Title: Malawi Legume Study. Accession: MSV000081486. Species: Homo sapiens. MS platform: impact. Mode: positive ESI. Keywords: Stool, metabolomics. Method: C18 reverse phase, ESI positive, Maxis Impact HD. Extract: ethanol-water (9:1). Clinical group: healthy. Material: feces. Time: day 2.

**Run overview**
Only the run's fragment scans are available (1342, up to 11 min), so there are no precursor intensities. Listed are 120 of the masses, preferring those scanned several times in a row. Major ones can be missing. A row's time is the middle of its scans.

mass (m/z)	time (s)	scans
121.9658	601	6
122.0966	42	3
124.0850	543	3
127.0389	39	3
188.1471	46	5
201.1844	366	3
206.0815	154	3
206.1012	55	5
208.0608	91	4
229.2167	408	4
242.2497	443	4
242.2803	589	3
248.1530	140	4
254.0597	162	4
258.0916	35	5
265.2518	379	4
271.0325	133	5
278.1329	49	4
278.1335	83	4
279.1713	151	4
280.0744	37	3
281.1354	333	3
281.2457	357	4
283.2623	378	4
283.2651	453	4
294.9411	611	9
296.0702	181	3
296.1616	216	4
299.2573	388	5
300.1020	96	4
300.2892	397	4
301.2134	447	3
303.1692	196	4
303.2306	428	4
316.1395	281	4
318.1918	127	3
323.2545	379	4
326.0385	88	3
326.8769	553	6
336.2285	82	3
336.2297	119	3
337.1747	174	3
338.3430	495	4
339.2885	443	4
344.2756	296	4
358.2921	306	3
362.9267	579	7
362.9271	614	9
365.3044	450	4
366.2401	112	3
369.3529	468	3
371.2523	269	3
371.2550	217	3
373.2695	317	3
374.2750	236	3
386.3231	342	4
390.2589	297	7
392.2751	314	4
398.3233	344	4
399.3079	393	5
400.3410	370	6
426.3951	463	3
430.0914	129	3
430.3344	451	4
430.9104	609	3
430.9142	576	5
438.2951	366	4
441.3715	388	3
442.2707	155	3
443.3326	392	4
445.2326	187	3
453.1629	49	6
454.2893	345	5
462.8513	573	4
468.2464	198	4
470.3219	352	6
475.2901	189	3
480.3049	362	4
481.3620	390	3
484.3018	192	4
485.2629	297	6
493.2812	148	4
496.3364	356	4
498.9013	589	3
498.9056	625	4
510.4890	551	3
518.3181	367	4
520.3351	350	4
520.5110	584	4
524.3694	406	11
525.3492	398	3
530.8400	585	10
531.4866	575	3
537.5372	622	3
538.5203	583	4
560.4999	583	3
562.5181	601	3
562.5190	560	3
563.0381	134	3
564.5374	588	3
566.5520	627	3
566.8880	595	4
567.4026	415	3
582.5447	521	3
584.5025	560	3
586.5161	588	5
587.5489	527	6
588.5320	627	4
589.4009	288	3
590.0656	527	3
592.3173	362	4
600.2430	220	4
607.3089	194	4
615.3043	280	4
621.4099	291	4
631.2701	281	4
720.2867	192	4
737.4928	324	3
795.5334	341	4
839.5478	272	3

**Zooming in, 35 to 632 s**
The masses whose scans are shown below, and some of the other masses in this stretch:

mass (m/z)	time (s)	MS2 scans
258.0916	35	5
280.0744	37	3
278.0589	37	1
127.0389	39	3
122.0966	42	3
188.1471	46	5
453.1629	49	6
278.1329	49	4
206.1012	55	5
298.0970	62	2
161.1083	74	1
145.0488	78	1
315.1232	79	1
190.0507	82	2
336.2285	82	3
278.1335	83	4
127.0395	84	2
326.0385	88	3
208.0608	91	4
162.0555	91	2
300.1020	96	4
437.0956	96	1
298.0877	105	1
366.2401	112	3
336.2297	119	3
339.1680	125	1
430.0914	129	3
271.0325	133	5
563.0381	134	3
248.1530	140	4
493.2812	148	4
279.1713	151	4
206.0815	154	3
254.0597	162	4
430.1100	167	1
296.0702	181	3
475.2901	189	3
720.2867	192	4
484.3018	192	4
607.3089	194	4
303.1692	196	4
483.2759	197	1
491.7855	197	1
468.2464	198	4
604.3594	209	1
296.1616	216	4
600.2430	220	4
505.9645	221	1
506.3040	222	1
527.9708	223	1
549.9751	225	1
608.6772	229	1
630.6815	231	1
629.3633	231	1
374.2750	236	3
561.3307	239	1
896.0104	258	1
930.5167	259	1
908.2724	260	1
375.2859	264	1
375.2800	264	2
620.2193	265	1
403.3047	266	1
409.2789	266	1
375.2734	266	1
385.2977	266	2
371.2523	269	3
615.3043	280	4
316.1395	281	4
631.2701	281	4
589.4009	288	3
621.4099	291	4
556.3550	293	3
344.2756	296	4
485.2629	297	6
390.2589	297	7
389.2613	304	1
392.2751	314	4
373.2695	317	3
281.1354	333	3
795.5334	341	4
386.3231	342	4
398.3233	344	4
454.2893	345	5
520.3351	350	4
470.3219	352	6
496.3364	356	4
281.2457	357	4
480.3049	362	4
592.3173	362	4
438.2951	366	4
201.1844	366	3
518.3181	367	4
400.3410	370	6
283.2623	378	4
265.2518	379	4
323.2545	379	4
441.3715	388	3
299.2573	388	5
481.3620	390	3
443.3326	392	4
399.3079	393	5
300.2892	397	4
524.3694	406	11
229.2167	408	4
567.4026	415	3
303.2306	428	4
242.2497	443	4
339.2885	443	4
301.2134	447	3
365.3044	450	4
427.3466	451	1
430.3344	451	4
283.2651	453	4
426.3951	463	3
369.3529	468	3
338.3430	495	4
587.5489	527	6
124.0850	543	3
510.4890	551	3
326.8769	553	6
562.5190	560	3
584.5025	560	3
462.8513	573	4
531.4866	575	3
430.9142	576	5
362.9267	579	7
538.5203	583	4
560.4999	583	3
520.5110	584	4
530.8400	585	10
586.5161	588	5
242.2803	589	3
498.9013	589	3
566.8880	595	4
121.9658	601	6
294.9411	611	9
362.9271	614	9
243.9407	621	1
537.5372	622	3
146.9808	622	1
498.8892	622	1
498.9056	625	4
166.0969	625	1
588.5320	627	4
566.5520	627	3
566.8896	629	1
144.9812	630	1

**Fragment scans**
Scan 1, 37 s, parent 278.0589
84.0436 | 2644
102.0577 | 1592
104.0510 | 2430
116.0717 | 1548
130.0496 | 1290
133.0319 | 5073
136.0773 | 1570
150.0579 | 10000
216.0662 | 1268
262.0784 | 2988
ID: Ion formula probably C10H13N3NaO3S+. Another ion of the same compound would help confirm this.

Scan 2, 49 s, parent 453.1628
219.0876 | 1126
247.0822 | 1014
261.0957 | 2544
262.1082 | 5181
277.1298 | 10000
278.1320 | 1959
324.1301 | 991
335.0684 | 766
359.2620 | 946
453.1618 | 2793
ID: C19H25N4O9+; most likely C19H24N4O9 as [M+H]+. No structure assigned. This scan alone may not settle the call.
Annotated peaks:
- m/z 261.0957 C11H17O7+
- m/z 262.1082 C14H16NO4+
- m/z 277.1298 C13H17N4O3+
- m/z 335.0684 C18H11N2O5+
- m/z 453.1618 C19H25N4O9+ precursor

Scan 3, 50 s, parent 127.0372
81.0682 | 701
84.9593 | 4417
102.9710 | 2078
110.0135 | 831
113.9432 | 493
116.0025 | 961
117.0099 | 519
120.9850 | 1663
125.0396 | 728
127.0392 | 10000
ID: Reads as inorganic or metal-containing ion.

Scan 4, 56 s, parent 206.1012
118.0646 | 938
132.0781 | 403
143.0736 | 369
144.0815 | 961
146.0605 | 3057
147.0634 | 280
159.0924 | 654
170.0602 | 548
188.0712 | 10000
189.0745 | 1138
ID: Fragments with one fitting formula: 144.0815 C10H10N+, 118.0646 C8H8N+.

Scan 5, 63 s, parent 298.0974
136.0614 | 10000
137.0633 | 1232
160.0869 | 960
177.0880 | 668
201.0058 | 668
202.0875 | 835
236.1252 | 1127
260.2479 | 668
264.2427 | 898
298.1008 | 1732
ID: C11H16N5O3S+; most likely C11H15N5O3S as [M+H]+. No structure assigned.
Annotated peaks:
- m/z 136.0614 C5H6N5+
- m/z 160.0869 C9H10N3+
- m/z 201.0058 C5H5N4O3S+ (loss of C6H11N)

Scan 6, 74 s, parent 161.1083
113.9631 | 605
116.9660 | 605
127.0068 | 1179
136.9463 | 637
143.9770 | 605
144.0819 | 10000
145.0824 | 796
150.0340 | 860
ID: C10H13N2+; most likely C10H12N2 as [M+H]+. No structure assigned. This scan alone may not settle the call.
Ranked candidates for C10H12N2 [M+H]+:
- Tryptamine, NCCc1c[nH]c2ccccc12 0.31
- 1-(1H-indol-3-yl)ethanamine, CC(N)c1c[nH]c2ccccc12 0.03
- not listed 0.66
Annotated peaks:
- m/z 144.0819 C10H10N+ (loss of NH3)

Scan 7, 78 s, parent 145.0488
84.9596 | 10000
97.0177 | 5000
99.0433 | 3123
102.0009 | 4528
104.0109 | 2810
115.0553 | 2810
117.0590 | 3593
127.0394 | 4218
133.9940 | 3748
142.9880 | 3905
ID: Ion formula probably C6H9O4+.

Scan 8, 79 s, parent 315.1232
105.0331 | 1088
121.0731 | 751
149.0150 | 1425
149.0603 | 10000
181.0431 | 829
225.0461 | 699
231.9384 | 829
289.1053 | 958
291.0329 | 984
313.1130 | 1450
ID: C18H19O5+; most likely C18H18O5 as [M+H]+. No structure assigned.
Ranked candidates for C18H18O5 [M+H]+:
- Diethylene glycol dibenzoate, O=C(OCCOCCOC(=O)c1ccccc1)c1ccccc1 0.44
- not listed 0.56
Annotated peaks:
- m/z 105.0331 C7H5O+
- m/z 149.0603 C9H9O2+
- m/z 289.1053 C16H17O5+ (loss of C2H2)

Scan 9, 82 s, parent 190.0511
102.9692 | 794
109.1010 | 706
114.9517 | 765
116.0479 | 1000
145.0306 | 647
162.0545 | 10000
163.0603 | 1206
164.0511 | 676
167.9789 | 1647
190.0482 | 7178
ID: C10H8NO3+; most likely C10H7NO3 as [M+H]+. No structure assigned. This scan alone may not settle the call.
Ranked candidates for C10H7NO3 [M+H]+:
- Kynurenic acid, O=C(O)c1cc(=O)c2ccccc2[nH]1 0.20
- 8-hydroxy-2-quinolinecarboxylic acid, O=C(O)c1ccc2cccc(O)c2n1 0.05
- not listed 0.75
Annotated peaks:
- m/z 162.0545 C9H8NO2+ (loss of CO)
- m/z 190.0482 C10H8NO3+ precursor

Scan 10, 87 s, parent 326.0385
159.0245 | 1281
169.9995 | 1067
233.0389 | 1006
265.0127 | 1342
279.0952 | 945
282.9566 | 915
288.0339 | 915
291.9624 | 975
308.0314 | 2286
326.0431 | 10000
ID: Unassigned.

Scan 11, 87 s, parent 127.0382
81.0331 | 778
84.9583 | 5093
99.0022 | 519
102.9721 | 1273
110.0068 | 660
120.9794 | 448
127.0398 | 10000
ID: Reads as inorganic or metal-containing ion.

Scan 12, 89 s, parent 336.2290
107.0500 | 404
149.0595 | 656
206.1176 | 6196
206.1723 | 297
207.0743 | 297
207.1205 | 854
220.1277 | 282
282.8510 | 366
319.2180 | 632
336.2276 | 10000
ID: C18H30N3O3+; most likely C18H29N3O3 as [M+H]+. No structure assigned. Likely class: Phenols. This scan alone may not settle the call.
Ranked candidates for C18H29N3O3 [M+H]+:
- CC(=O)NCCCCNCCCNC(=O)CCc1ccc(O)cc1 (in silico) 0.20
- not listed 0.80
Annotated peaks:
- m/z 107.0500 C7H7O+
- m/z 149.0595 C9H9O2+
- m/z 206.1176 C12H16NO2+
- m/z 336.2276 C18H30N3O3+ precursor

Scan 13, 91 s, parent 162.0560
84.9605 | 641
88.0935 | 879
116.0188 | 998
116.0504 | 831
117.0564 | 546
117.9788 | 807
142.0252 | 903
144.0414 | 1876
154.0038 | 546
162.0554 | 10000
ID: Ion formula C9H8NO2+; adduct and structure open. Possibly formed in the source.

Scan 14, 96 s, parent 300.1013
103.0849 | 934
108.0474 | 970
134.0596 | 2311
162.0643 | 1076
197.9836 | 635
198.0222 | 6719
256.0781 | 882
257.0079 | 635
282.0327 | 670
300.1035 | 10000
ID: Ion formula probably C12H18N3O4S+. This scan alone may not settle the call.
Ranked candidates for C12H17N3O4S [M+H]+:
- Imipenem, CC(O)C1C(=O)N2C(C(=O)O)=C(SCCNC=N)CC12 0.21
- not listed 0.79
Annotated peaks:
- m/z 108.0474 C3H10NOS+
- m/z 134.0596 C8H8NO+
- m/z 198.0222 C8H8NO3S+
- m/z 300.1035 C12H18N3O4S+ precursor

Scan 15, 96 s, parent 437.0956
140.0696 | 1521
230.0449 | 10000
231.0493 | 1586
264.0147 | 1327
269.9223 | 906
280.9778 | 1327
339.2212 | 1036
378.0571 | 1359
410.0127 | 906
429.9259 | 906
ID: Ion formula probably C20H18N2NaO8+. This scan alone may not settle the call.
Annotated peaks:
- m/z 140.0696 C7H10NO2+
- m/z 230.0449 C12H8NO4+
- m/z 264.0147 C11H6NO7+
- m/z 378.0571 C18H13NNaO7+ (loss of C2H5NO)

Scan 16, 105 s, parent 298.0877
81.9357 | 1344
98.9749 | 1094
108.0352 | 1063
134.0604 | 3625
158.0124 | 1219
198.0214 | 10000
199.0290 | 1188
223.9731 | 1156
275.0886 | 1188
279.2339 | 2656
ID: C12H16N3O4S+; most likely C12H15N3O4S as [M+H]+. No structure assigned. Likely class: Benzene and substituted derivatives. This scan alone may not settle the call.
Annotated peaks:
- m/z 98.9749 H3O4S+
- m/z 134.0604 C8H8NO+
- m/z 198.0214 C8H8NO3S+

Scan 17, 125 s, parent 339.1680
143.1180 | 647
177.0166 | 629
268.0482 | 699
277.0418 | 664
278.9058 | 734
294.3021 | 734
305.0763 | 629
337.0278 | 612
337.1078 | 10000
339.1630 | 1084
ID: Ion formula probably C18H24N2NaO3+. Another ion of the same compound would help confirm this. Much of the strong signal is not assigned to this ion.

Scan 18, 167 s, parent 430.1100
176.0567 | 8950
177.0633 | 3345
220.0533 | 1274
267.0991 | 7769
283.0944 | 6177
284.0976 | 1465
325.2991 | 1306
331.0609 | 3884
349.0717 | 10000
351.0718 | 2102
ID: Tentative formulas, best first: C17H24N3O6S2+, score 0.15.

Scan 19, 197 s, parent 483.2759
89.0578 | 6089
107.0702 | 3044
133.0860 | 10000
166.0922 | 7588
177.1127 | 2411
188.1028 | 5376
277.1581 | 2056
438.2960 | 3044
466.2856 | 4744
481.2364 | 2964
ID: Fragments with one fitting formula: 107.0702 C4H11O3+.

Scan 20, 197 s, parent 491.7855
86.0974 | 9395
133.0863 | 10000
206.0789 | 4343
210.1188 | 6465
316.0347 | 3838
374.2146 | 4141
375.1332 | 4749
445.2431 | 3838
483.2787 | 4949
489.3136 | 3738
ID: Fragments with one fitting formula: 86.0974 C5H12N+. Commonly read as 86.0974 (leucine or isoleucine immonium), though other structures fit.

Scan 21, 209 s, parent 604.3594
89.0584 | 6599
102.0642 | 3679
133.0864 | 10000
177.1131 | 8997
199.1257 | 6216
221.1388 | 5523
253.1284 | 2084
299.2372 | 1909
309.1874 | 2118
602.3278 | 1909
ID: Fragments with one fitting formula: 133.0864 C6H13O3+, 89.0584 C4H9O2+. Commonly read as 133.0864 (polyethylene glycol unit), 89.0584 (polyethylene glycol unit), though other structures fit.

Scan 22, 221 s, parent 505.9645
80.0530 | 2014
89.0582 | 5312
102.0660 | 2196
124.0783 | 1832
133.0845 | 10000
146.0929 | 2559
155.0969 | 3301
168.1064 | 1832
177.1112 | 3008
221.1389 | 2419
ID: No confident match or formula.

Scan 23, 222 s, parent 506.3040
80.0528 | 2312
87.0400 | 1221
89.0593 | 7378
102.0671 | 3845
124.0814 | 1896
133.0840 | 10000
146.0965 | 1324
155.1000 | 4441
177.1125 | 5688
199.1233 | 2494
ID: Fragments with one fitting formula: 146.0965 C10H12N+, 89.0593 C4H9O2+. Commonly read as 89.0593 (polyethylene glycol unit), though other structures fit.

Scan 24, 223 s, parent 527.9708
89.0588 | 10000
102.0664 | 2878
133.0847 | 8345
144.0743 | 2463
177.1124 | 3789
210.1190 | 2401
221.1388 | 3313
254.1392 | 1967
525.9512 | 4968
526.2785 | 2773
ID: Fragments with one fitting formula: 89.0588 C4H9O2+. Commonly read as 89.0588 (polyethylene glycol unit), though other structures fit.

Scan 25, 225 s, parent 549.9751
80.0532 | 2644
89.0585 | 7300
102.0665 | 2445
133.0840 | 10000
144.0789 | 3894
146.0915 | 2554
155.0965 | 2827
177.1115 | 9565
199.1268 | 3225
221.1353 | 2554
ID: Fragments with one fitting formula: 146.0915 C5H12N3O2+, 89.0585 C4H9O2+. Commonly read as 89.0585 (polyethylene glycol unit), though other structures fit.

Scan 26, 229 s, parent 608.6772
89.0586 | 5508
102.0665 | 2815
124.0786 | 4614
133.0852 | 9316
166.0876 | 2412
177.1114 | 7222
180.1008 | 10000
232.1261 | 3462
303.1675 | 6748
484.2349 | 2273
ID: Fragments with one fitting formula: 89.0586 C4H9O2+. Commonly read as 89.0586 (polyethylene glycol unit), though other structures fit.

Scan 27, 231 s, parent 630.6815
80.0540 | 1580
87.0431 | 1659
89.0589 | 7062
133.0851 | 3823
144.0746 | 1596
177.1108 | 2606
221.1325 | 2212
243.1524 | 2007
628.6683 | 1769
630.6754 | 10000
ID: Fragments with one fitting formula: 89.0589 C4H9O2+, 87.0431 C4H7O2+. Commonly read as 89.0589 (polyethylene glycol unit), though other structures fit.

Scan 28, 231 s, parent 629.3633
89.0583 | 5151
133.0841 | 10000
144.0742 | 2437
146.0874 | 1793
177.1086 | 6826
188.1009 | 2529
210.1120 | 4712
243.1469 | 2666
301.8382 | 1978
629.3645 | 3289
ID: Fragments with one fitting formula: 89.0583 C4H9O2+. Commonly read as 89.0583 (polyethylene glycol unit), though other structures fit.

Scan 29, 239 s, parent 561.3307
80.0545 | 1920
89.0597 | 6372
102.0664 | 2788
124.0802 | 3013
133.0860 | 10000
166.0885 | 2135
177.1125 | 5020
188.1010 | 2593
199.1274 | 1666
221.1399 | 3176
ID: Fragments with one fitting formula: 89.0597 C4H9O2+. Commonly read as 89.0597 (polyethylene glycol unit), though other structures fit.

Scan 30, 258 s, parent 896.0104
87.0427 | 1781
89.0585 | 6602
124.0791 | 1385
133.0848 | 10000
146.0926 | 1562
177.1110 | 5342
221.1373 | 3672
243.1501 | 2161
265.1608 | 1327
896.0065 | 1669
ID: Fragments with one fitting formula: 89.0585 C4H9O2+, 87.0427 C4H7O2+. Commonly read as 89.0585 (polyethylene glycol unit), though other structures fit.

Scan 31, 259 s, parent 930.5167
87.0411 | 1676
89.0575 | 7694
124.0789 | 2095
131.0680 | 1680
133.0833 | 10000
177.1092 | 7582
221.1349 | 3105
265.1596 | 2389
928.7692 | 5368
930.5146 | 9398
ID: Ion formula probably C48H77NNaO15+. Another ion of the same compound would help confirm this.

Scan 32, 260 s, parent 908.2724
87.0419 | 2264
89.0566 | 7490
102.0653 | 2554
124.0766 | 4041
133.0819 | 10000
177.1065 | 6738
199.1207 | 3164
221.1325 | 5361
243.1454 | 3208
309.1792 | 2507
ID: Fragments with one fitting formula: 124.0766 C7H10NO+, 102.0653 C3H8N3O+.

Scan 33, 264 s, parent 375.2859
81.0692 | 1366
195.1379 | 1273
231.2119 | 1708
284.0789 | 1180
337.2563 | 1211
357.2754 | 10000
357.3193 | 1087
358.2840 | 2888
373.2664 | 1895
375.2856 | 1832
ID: Mass differences fit H2O to 357.2754. Tentative formulas, best first: C19H39N2O5+, score 0.66. Top candidate: [M+H]+ of C19H38N2O5. Under C19H39N2O5+: assigned product ions: 357.2754 C19H37N2O4+, 231.2119 C17H27+, 195.1379 C12H19O2+, 81.0692 C6H9+.

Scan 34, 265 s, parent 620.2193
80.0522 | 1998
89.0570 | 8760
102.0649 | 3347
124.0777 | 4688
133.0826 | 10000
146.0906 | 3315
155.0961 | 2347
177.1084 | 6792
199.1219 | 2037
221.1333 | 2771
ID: Fragments with one fitting formula: 102.0649 C3H8N3O+.

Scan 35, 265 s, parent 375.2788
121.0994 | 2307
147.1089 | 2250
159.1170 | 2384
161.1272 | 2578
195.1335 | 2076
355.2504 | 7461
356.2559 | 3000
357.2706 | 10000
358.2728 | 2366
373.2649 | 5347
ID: Fragments with one fitting formula: 159.1170 C12H15+.

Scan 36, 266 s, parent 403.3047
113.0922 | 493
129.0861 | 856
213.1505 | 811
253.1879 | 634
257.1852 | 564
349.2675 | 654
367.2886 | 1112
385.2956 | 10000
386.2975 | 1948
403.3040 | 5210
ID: Mass differences fit H2O to 385.2956. Tentative formulas, best first: C23H39N4O2+, score 0.11.

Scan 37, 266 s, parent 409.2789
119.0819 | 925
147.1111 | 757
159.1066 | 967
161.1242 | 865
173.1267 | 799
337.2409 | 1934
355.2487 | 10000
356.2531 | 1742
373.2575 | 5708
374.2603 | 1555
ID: Mass differences fit 2 H2O to 373.2575, 3 H2O to 355.2487.

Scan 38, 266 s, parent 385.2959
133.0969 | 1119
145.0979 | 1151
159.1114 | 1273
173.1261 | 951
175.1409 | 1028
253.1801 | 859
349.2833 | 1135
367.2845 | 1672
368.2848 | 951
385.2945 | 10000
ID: Mass differences fit H2O to 367.2845.

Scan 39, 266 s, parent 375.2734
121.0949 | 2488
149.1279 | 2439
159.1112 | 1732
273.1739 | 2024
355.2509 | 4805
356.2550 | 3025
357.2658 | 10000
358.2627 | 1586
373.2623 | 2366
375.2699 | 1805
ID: Ion formula probably C23H36NO3+. The selected precursor is its M+1 isotope peak.

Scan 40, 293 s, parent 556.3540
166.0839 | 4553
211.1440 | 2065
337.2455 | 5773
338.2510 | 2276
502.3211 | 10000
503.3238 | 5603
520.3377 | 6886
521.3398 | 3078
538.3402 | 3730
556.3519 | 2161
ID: Mass differences fit H2O to 538.3402, 3 H2O to 502.3211.

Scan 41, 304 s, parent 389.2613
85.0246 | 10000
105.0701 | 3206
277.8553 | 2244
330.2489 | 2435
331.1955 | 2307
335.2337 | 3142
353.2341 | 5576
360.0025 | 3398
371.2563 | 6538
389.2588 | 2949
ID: Fragments with one fitting formula: 105.0701 C8H9+.

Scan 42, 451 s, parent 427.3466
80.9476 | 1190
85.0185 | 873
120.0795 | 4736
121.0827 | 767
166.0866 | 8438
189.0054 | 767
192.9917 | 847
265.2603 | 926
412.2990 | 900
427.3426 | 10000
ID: No confident match or formula.

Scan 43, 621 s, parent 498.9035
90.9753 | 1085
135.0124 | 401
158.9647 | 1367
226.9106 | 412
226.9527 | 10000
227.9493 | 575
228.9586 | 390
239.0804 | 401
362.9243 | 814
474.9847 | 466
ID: Reads as salt cluster ion.

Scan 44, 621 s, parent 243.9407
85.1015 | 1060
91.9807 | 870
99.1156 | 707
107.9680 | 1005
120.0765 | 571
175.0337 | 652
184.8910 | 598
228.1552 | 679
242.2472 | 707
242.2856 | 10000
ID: Not annotated.

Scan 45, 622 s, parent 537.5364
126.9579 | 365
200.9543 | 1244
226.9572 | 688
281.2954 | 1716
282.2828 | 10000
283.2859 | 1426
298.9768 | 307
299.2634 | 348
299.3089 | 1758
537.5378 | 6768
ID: Ion formula C34H69N2O2+; adduct and structure open. This scan alone may not settle the call. Much of the strong signal is not assigned to this ion.

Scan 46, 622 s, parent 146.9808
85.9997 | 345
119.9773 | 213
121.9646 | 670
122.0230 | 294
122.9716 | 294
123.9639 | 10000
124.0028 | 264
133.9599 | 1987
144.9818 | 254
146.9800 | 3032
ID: Reads as inorganic or metal-containing ion.

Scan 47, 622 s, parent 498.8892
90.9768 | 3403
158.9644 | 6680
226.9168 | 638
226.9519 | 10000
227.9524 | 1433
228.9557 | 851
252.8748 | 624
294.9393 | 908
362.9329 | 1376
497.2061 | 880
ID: Reads as inorganic or metal-containing ion.

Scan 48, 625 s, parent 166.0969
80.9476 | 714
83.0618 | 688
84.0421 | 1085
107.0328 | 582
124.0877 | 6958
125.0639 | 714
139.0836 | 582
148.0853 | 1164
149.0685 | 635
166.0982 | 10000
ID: Mass differences fit H2O to 148.0853. Tentative formulas, best first: C8H12N3O+, score 0.56. Top candidate: [M+H]+ of C8H11N3O.

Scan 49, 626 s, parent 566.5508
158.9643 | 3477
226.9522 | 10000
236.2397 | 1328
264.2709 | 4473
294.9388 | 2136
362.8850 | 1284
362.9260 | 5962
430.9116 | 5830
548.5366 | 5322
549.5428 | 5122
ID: Ion formula C36H72NO3+; adduct and structure open. This scan alone may not settle the call. Much of the strong signal is not assigned to this ion.

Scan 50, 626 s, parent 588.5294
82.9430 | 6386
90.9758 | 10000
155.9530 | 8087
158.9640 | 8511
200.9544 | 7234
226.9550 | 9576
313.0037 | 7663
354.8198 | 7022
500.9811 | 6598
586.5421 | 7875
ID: Ion formula probably C36H71NNaO3+. Another ion of the same compound would help confirm this.

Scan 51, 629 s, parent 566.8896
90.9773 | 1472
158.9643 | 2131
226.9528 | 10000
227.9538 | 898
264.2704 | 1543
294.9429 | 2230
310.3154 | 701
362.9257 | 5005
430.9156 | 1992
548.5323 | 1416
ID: Reads as salt cluster ion.

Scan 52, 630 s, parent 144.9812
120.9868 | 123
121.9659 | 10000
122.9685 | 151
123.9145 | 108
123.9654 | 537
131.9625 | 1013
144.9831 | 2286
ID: Reads as inorganic or metal-containing ion.

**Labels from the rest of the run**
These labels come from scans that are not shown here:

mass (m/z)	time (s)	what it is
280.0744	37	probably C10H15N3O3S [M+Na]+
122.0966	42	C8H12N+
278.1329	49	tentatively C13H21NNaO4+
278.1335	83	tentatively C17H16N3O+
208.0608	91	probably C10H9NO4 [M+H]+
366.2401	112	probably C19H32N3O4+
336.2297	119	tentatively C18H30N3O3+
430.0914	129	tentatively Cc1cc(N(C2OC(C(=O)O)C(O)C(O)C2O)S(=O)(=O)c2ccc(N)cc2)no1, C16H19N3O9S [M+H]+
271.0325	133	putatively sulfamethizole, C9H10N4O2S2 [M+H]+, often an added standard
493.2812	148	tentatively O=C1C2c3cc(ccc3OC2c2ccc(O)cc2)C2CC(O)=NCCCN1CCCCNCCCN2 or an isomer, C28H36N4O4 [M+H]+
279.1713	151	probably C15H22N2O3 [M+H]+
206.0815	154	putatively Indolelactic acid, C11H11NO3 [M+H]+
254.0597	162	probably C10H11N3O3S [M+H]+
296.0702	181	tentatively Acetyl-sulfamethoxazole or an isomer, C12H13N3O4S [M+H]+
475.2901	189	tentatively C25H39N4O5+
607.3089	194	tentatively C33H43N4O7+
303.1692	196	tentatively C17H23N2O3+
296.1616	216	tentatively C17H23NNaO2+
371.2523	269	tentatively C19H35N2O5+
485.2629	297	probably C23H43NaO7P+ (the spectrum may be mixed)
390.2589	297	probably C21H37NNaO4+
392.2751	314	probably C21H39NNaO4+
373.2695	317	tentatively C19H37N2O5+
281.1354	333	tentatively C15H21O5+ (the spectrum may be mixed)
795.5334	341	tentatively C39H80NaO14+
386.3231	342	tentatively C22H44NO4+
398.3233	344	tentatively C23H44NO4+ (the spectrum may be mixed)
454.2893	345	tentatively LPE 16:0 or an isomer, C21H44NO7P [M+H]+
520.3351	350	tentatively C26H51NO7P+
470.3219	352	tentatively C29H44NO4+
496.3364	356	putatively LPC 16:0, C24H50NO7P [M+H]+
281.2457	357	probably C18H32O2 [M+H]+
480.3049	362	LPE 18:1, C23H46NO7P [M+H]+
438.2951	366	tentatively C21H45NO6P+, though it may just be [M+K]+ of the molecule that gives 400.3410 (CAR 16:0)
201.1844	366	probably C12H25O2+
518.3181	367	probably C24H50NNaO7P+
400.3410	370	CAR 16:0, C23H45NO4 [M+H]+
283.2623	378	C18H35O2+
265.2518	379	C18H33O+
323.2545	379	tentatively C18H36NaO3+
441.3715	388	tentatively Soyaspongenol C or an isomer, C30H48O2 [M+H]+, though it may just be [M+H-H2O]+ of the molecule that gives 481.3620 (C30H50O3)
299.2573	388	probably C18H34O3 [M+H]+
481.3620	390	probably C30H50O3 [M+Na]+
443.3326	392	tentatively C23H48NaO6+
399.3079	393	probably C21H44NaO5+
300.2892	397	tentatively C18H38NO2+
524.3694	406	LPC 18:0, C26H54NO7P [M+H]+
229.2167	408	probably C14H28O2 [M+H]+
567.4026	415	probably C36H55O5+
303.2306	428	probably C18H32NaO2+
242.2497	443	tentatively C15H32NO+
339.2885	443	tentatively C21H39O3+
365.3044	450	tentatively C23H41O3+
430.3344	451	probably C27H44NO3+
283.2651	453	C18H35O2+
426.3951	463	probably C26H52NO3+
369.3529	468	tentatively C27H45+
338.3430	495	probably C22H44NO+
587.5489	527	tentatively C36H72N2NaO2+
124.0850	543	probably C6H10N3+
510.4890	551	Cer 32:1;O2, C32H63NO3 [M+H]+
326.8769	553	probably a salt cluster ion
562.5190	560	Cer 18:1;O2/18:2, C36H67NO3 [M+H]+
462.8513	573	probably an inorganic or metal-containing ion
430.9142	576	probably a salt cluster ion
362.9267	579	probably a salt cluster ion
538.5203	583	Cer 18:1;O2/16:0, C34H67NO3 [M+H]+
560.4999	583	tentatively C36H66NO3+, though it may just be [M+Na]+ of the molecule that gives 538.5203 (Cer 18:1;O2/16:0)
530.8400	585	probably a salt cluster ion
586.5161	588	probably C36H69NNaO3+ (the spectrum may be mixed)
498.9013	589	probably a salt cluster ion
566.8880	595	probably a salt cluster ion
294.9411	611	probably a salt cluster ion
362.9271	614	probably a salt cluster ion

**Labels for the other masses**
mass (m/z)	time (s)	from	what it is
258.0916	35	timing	probably [M+H]+ of the molecule that gives 280.0744 (C10H15N3O3S)
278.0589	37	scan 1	tentatively C10H13N3NaO3S+
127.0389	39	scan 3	probably an inorganic or metal-containing ion
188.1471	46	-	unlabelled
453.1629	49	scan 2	probably C19H24N4O9 [M+H]+
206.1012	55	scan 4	unlabelled
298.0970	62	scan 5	probably C11H15N5O3S [M+H]+
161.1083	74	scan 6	probably C10H12N2 [M+H]+
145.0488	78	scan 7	tentatively C6H9O4+
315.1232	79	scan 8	probably C18H18O5 [M+H]+
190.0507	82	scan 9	probably C10H7NO3 [M+H]+
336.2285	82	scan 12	probably C18H29N3O3 [M+H]+
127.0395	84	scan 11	probably an inorganic or metal-containing ion
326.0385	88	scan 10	unlabelled
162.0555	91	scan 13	probably C9H8NO2+
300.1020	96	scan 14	tentatively C12H18N3O4S+
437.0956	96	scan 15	tentatively C20H18N2NaO8+
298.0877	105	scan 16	probably C12H15N3O4S [M+H]+
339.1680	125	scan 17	tentatively C18H24N2NaO3+ (the spectrum may be mixed)
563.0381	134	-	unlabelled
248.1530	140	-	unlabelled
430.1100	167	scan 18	unlabelled
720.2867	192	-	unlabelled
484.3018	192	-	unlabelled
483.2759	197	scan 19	unlabelled
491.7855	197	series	probably an ethoxylated polymer, in a series 44.026 Da apart in neutral mass
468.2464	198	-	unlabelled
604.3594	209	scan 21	unlabelled
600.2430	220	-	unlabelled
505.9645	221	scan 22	unlabelled
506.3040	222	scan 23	unlabelled
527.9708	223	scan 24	unlabelled
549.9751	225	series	probably an ethoxylated polymer, in a series 44.026 Da apart in neutral mass
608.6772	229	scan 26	unlabelled
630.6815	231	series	probably an ethoxylated polymer, in a series 44.026 Da apart in neutral mass
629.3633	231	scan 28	unlabelled
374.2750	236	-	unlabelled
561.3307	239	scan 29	unlabelled
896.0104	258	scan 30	unlabelled
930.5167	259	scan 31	tentatively C48H77NNaO15+
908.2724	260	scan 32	unlabelled
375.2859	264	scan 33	unlabelled
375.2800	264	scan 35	unlabelled
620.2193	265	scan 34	unlabelled
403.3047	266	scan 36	unlabelled
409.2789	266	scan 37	unlabelled
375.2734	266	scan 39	perhaps an isotope peak of C23H36NO3+
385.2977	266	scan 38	unlabelled
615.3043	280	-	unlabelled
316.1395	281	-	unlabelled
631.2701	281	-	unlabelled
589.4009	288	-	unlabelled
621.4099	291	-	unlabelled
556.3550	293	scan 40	unlabelled
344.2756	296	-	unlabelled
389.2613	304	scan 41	unlabelled
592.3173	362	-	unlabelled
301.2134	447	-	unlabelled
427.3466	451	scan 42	unlabelled
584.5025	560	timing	probably [M+Na]+ of the molecule that gives 562.5190 (Cer 18:1;O2/18:2)
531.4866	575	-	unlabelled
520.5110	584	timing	probably [M+H-H2O]+ of the molecule that gives 538.5203 (Cer 18:1;O2/16:0)
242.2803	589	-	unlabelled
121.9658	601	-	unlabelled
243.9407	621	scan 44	unlabelled
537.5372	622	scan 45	probably C34H69N2O2+ (the spectrum may be mixed)
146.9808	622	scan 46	probably an inorganic or metal-containing ion
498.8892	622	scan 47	probably an inorganic or metal-containing ion
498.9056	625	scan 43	probably a salt cluster ion
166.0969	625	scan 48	unlabelled
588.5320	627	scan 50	tentatively C36H71NNaO3+
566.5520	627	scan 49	probably C36H72NO3+ (the spectrum may be mixed)
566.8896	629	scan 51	probably a salt cluster ion
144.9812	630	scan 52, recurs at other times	probably an inorganic or metal-containing ion (perhaps background, or a peak's tail)

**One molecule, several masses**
- At 37 s, 2 masses probably come from one molecule, C10H15N3O3S: 280.0744 [M+Na]+ and 258.0916 [M+H]+.
- At 560 s, 2 masses probably come from one molecule, Cer 18:1;O2/18:2 (C36H67NO3): 562.5190 [M+H]+ and 584.5025 [M+Na]+.
- At 583 s, 2 masses probably come from one molecule, Cer 18:1;O2/16:0 (C34H67NO3): 538.5203 [M+H]+ and 520.5110 [M+H-H2O]+.